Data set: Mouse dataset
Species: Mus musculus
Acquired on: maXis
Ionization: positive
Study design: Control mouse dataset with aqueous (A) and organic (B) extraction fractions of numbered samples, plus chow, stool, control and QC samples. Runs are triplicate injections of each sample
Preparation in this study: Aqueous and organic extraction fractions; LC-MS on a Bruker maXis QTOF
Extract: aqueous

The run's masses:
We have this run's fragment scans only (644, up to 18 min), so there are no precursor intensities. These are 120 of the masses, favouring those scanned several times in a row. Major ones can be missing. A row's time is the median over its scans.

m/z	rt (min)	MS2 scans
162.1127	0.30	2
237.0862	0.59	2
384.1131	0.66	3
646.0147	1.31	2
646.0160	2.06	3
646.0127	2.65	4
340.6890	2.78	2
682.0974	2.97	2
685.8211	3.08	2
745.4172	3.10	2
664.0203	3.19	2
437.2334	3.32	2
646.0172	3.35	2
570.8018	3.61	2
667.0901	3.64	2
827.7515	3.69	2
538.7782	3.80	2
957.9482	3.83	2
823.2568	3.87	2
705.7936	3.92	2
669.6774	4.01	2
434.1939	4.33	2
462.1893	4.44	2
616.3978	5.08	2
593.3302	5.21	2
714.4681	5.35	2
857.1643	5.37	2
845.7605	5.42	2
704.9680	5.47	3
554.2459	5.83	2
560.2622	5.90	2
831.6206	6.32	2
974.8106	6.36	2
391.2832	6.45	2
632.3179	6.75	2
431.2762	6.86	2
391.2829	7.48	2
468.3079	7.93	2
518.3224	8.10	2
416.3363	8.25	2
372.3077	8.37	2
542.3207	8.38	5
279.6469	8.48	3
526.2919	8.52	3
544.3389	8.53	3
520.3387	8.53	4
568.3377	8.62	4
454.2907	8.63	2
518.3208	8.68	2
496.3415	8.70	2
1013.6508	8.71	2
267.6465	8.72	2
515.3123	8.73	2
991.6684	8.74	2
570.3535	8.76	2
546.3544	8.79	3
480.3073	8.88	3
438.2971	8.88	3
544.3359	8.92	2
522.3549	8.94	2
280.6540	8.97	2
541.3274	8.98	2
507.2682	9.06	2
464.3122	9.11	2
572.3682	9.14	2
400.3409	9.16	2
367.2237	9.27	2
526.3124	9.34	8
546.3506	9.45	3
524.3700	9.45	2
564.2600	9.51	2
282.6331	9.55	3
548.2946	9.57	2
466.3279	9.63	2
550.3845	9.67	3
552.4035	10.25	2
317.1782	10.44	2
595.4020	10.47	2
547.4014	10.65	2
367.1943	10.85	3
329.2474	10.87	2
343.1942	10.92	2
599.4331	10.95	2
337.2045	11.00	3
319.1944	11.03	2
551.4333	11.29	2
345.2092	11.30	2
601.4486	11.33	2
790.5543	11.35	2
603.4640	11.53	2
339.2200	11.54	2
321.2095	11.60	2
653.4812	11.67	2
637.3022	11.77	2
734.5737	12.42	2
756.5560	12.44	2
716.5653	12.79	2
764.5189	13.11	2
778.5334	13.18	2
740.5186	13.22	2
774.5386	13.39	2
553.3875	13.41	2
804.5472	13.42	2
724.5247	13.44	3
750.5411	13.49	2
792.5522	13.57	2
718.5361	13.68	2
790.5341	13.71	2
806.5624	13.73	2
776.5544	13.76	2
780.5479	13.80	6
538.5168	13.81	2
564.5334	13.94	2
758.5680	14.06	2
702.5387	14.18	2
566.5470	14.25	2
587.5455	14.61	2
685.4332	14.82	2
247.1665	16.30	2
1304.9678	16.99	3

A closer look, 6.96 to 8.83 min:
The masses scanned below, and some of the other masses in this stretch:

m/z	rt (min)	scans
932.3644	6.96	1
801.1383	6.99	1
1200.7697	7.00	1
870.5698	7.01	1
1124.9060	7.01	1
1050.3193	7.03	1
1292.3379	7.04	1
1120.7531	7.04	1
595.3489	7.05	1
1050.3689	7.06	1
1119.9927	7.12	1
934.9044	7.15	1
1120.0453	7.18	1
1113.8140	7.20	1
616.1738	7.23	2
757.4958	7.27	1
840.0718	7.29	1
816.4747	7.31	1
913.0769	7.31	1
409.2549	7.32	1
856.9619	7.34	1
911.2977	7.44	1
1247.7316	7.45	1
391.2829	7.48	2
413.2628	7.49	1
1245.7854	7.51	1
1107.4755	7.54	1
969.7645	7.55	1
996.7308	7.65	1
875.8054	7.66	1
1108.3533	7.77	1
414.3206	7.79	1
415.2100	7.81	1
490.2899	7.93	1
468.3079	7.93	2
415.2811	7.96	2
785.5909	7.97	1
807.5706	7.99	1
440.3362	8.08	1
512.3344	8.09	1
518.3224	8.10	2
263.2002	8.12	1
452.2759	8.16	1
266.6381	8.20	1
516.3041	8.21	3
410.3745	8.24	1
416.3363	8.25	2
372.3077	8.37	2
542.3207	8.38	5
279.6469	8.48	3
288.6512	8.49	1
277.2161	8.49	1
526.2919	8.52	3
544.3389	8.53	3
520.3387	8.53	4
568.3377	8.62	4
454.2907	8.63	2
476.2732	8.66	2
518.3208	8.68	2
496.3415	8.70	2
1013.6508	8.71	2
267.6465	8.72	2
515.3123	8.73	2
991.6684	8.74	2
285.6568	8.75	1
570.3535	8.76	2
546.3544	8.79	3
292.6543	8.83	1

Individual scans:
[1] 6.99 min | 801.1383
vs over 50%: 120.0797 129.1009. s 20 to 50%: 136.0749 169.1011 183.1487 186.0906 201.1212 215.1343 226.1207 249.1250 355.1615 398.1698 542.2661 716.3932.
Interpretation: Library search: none. Formula: undetermined. Fragments with one fitting formula: 169.1011 C13H13+.

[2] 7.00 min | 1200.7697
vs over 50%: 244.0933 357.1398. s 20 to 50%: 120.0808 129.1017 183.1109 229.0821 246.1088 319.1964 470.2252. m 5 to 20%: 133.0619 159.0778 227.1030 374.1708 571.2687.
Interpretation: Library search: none. Formula: undetermined. Fragments with one fitting formula: 120.0808 C8H10N+.

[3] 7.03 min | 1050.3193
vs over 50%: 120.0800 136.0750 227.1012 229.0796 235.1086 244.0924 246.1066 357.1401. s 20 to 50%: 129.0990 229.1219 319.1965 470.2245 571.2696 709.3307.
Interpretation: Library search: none. Formula: undetermined. Fragments with one fitting formula: 120.0800 C8H10N+.

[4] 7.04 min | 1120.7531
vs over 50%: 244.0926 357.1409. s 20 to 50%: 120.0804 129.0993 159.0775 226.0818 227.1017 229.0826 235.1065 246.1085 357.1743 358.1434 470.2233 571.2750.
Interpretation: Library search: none. Formula: undetermined. Fragments with one fitting formula: 120.0804 C8H10N+.

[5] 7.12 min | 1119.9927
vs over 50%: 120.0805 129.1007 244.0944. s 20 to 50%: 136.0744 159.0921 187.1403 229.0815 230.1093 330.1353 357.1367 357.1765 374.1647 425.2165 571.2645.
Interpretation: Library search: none. Formula: undetermined. Fragments with one fitting formula: 120.0805 C8H10N+.

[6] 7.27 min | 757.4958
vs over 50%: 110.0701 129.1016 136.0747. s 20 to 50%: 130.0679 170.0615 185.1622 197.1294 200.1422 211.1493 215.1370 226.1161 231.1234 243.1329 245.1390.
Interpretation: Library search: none. Formula: undetermined.

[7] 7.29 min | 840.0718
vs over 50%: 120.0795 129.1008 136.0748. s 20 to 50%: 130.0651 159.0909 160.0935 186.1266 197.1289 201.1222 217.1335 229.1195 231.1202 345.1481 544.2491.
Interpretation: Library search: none. Formula: undetermined. Fragments with one fitting formula: 159.0909 C10H11N2+, 130.0651 C9H8N+.

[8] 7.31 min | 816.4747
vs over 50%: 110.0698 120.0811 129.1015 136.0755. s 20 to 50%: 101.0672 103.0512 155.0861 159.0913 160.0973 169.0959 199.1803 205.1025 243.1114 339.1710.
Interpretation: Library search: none. Formula: undetermined. Fragments with one fitting formula: 155.0861 C12H11+, 120.0811 C8H10N+.

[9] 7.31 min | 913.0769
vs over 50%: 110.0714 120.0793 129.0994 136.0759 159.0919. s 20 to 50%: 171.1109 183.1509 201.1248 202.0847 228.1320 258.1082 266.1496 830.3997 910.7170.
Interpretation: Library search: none. Formula: undetermined. Fragments with one fitting formula: 136.0759 C8H10NO+.

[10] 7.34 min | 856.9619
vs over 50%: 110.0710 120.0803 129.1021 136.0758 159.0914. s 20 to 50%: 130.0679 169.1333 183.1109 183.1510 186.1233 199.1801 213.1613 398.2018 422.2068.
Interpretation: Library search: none. Formula: undetermined. Fragments with one fitting formula: 136.0758 C8H10NO+, 120.0803 C8H10N+.

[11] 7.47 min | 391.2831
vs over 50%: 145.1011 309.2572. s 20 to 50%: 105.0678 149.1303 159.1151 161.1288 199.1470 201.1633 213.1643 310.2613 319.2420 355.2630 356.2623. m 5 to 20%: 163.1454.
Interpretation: [M+H]+ of C24H38O4; best candidate, uncertain: 12-Ketolithocholic acid, CC(CCC(=O)O)C1CCC2C3CCC4CC(O)CCC4(C)C3CC(=O)C12C.

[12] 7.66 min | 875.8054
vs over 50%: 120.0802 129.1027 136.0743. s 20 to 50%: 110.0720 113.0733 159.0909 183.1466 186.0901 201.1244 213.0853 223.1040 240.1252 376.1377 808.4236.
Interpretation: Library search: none. Formula: undetermined. Fragments with one fitting formula: 159.0909 C10H11N2+, 129.1027 C6H13N2O+, 120.0802 C8H10N+.

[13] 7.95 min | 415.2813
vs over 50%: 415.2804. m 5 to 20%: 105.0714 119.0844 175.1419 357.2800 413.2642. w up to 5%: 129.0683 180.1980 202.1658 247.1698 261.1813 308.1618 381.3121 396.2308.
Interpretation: Best ion formula, uncertain: C24H40NaO4+.

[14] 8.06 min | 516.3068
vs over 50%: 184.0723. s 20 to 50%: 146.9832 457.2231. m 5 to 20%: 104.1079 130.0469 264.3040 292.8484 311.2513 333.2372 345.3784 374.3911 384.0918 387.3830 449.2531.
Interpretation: Best ion formula, uncertain: C26H47NO7P+.

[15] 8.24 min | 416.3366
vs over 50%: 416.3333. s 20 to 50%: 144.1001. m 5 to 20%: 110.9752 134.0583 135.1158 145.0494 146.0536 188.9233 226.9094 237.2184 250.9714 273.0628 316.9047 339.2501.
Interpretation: Best ion formula, uncertain: C23H46NO5+.

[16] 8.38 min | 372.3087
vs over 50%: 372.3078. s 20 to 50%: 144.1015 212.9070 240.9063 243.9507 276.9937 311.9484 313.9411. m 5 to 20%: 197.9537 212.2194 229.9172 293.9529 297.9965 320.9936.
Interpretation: Ion formula C21H42NO4+; adduct and structure open. A better scan would help confirm this. Some main peaks are unassigned, so the spectrum may be mixed.

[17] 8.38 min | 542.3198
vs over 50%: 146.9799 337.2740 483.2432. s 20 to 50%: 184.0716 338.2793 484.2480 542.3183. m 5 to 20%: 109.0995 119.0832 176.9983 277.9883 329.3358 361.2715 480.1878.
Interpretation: Best ion formula, uncertain: C26H50NNaO7P+.

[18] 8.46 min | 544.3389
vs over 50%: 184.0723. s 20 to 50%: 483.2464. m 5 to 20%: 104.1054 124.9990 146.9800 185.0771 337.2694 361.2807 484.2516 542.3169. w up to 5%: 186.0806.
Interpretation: Tentatively the lipid LPC 20:4 (C28H50NO7P, [M+H]+).
Peak formulas, by exact mass: 104.1054 C5H14NO+; 124.9990 C2H6O4P+; 184.0723 C5H15NO4P+

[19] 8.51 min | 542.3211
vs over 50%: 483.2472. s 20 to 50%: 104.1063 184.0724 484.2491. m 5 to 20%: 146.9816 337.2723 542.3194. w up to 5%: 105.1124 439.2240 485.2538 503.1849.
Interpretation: Ion C26H50NNaO7P+, likely [M+Na]+ of C26H50NO7P; structure open. Class: Glycerophospholipids.
Peak formulas, by exact mass: 104.1063 C5H14NO+; 146.9816 C2H5NaO4P+; 483.2472 C23H41NaO7P+; 542.3194 precursor

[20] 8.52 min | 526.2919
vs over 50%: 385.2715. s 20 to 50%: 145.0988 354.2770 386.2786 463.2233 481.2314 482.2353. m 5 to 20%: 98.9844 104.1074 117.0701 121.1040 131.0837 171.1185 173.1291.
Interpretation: Best ion formula, uncertain: C27H45NO7P+.
Peak formulas, by exact mass: 98.9844 H4O4P+; 104.1074 C5H14NO+; 117.0701 C9H9+; 385.2715 C25H37O3+; 386.2786 C21H41NO3P+; 463.2233 C25H36O6P+; 481.2314 C25H38O7P+

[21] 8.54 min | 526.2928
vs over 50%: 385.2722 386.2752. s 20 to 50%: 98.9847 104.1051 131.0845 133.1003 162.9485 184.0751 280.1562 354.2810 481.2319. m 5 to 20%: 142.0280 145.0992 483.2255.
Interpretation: Best ion formula, uncertain: C27H45NO7P+.
Peak formulas, by exact mass: 98.9847 H4O4P+; 131.0845 C10H11+; 133.1003 C10H13+; 184.0751 C12H10NO+; 385.2722 C25H37O3+; 481.2319 C25H38O7P+

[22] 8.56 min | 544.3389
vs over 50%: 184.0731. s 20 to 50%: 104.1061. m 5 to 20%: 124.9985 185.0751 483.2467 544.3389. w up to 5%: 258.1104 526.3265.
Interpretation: Likely the lipid LPC 20:4 (C28H50NO7P, [M+H]+).
Peak formulas, by exact mass: 104.1061 C5H14NO+; 124.9985 C2H6O4P+; 184.0731 C5H15NO4P+; 526.3265 C28H49NO6P+; 544.3389 precursor

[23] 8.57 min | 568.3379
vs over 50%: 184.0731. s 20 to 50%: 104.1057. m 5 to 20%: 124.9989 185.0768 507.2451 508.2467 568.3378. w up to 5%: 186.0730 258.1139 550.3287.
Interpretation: Likely the lipid LPC 22:6 (C30H50NO7P, [M+H]+).
Peak formulas, by exact mass: 104.1057 C5H14NO+; 124.9989 C2H6O4P+; 184.0731 C5H15NO4P+; 550.3287 C30H49NO6P+; 568.3378 precursor

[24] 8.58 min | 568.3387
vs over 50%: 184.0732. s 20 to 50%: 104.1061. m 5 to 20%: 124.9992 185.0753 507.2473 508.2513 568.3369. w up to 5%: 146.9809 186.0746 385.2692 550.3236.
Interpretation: Likely the lipid LPC 22:6 (C30H50NO7P, [M+H]+).
Peak formulas, by exact mass: 104.1061 C5H14NO+; 124.9992 C2H6O4P+; 184.0732 C5H15NO4P+; 186.0746 C8H12NO4+; 550.3236 C30H49NO6P+; 568.3369 precursor

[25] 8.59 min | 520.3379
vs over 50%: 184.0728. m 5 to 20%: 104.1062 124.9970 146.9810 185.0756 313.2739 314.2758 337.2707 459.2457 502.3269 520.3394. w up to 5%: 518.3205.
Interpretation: Tentatively the lipid LPC 18:2 (C26H50NO7P, [M+H]+).
Peak formulas, by exact mass: 104.1062 C5H14NO+; 184.0728 C5H15NO4P+; 313.2739 C19H37O3+; 337.2707 C21H37O3+; 502.3269 C26H49NO6P+; 520.3394 precursor

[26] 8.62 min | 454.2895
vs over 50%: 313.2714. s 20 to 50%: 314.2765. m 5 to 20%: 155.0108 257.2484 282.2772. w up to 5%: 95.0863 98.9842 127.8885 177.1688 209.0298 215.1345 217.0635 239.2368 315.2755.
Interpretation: [M+H]+ of LPE 16:0, C21H44NO7P (rule-based lipid annotation).
Peak formulas, by exact mass: 95.0863 C7H11+; 155.0108 C3H8O5P+; 257.2484 C16H33O2+; 282.2772 C18H36NO+; 313.2714 C19H37O3+

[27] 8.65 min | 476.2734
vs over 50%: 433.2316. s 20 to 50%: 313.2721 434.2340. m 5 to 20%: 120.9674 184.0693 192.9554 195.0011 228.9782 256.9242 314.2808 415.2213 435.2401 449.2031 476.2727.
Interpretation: Elutes with scan 26, and together they fit one molecule, C21H44NO7P, as [M+H]+ there and [M+Na]+ here. Tentatively the lipid LPE 16:0 (C21H44NO7P, [M+Na]+).
Peak formulas, by exact mass: 120.9674 C2H2O4P+; 195.0011 C3H9NaO6P+; 313.2721 C19H37O3+; 415.2213 C19H37NaO6P+; 433.2316 C19H39NaO7P+; 476.2727 precursor

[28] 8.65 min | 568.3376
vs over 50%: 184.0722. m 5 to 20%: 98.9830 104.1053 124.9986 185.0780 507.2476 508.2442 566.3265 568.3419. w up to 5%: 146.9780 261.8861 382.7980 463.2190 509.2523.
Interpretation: Likely the lipid LPC 22:6 (C30H50NO7P, [M+H]+).
Peak formulas, by exact mass: 98.9830 H4O4P+; 124.9986 C2H6O4P+; 184.0722 C5H15NO4P+; 568.3419 precursor

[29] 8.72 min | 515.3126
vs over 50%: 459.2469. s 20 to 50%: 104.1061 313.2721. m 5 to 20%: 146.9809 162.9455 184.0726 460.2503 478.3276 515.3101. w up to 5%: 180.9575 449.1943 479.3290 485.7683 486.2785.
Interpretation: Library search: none. Formula: undetermined. Mass differences fit C4H8 to 459.2469. Fragments with one fitting formula: 104.1061 C5H14NO+.

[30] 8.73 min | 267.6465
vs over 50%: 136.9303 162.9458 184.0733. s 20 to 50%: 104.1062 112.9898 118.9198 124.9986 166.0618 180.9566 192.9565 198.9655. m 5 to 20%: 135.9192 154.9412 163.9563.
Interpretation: Reads as inorganic or metal-containing ion. A better scan would help confirm this.

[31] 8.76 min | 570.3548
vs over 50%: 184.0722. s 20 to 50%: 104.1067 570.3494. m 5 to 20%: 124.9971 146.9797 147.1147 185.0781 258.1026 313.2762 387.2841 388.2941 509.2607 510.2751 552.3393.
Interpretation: Ion C30H53NO7P+, likely [M+H]+ of C30H52NO7P; structure open.
Peak formulas, by exact mass: 104.1067 C5H14NO+; 184.0722 C5H15NO4P+; 388.2941 C21H43NO3P+; 552.3393 C30H51NO6P+; 570.3494 precursor

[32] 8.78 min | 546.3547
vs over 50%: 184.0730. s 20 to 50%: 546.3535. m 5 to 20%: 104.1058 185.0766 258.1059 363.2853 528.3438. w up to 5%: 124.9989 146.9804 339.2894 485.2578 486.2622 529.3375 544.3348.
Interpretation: Likely the lipid LPC 20:3 (C28H52NO7P, [M+H]+).
Peak formulas, by exact mass: 104.1058 C5H14NO+; 124.9989 C2H6O4P+; 184.0730 C5H15NO4P+; 363.2853 C23H39O3+; 528.3438 C28H51NO6P+; 546.3535 precursor

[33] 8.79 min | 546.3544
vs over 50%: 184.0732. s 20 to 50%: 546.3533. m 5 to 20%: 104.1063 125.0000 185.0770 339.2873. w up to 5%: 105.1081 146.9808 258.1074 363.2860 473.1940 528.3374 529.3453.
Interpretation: Likely the lipid LPC 20:3 (C28H52NO7P, [M+H]+).
Peak formulas, by exact mass: 104.1063 C5H14NO+; 125.0000 C2H6O4P+; 184.0732 C5H15NO4P+; 258.1074 C8H21NO6P+; 339.2873 C21H39O3+; 546.3533 precursor

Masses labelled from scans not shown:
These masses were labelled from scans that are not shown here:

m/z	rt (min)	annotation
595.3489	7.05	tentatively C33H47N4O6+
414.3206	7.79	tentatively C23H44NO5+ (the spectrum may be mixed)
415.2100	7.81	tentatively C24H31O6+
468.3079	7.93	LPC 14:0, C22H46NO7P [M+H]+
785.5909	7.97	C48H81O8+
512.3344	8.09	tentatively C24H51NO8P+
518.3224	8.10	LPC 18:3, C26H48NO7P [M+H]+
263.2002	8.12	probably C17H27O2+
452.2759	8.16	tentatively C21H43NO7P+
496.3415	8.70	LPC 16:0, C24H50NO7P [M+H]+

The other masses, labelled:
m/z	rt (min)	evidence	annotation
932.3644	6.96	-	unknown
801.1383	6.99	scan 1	unknown
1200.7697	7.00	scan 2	unknown
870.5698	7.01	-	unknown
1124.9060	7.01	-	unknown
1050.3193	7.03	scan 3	unknown
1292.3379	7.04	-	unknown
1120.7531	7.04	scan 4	unknown
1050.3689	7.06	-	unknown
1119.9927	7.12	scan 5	unknown
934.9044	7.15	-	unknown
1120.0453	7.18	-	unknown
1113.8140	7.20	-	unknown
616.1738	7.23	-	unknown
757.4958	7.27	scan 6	unknown
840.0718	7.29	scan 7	unknown
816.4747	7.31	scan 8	unknown
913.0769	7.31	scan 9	unknown
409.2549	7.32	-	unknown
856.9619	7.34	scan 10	unknown
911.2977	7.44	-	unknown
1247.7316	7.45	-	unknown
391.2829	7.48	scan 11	tentatively 12-Ketolithocholic acid, C24H38O4 [M+H]+
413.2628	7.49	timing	probably [M+Na]+ of the molecule that gives 391.2829 (tentatively 12-Ketolithocholic acid)
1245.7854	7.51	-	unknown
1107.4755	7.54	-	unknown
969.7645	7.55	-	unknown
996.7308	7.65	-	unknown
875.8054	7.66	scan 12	unknown
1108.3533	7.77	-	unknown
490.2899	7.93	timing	probably [M+Na]+ of the molecule that gives 468.3079 (LPC 14:0)
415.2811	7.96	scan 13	tentatively C24H40NaO4+
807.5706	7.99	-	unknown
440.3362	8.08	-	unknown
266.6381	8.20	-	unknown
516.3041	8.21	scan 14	tentatively C26H47NO7P+
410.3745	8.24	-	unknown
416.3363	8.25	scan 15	tentatively C23H46NO5+
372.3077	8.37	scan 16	probably C21H42NO4+ (the spectrum may be mixed)
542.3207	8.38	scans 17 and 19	probably C26H50NO7P [M+Na]+
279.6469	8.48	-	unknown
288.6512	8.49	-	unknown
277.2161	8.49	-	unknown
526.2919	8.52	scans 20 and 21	tentatively C27H45NO7P+
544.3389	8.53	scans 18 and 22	likely LPC 20:4, C28H50NO7P [M+H]+
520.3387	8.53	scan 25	tentatively LPC 18:2, C26H50NO7P [M+H]+
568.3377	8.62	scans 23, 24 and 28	likely LPC 22:6, C30H50NO7P [M+H]+
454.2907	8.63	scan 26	LPE 16:0, C21H44NO7P [M+H]+
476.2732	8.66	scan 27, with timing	probably [M+Na]+ of the molecule that gives 454.2907 (LPE 16:0)
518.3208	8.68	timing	probably [M+Na]+ of the molecule that gives 496.3415 (LPC 16:0)
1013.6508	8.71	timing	probably [2M+Na]+ of the molecule that gives 496.3415 (LPC 16:0)
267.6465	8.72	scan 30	probably an inorganic or metal-containing ion
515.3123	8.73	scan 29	unknown
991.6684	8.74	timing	probably [2M+H]+ of the molecule that gives 496.3415 (LPC 16:0)
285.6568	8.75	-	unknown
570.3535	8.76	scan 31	probably C30H52NO7P [M+H]+
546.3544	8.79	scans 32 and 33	likely LPC 20:3, C28H52NO7P [M+H]+
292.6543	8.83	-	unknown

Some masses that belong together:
- At 7.48 min, 2 masses probably come from one molecule, tentatively 12-Ketolithocholic acid (C24H38O4): 391.2829 [M+H]+ and 413.2628 [M+Na]+.
- At 7.93 min, 2 masses probably come from one molecule, LPC 14:0 (C22H46NO7P): 468.3079 [M+H]+ and 490.2899 [M+Na]+.
- At 8.63 min, 2 masses probably come from one molecule, LPE 16:0 (C21H44NO7P): 454.2907 [M+H]+ and 476.2732 [M+Na]+.
- At 8.70 min, 4 masses probably come from one molecule, LPC 16:0 (C24H50NO7P): 496.3415 [M+H]+, 518.3208 [M+Na]+, 991.6684 [2M+H]+ and 1013.6508 [2M+Na]+.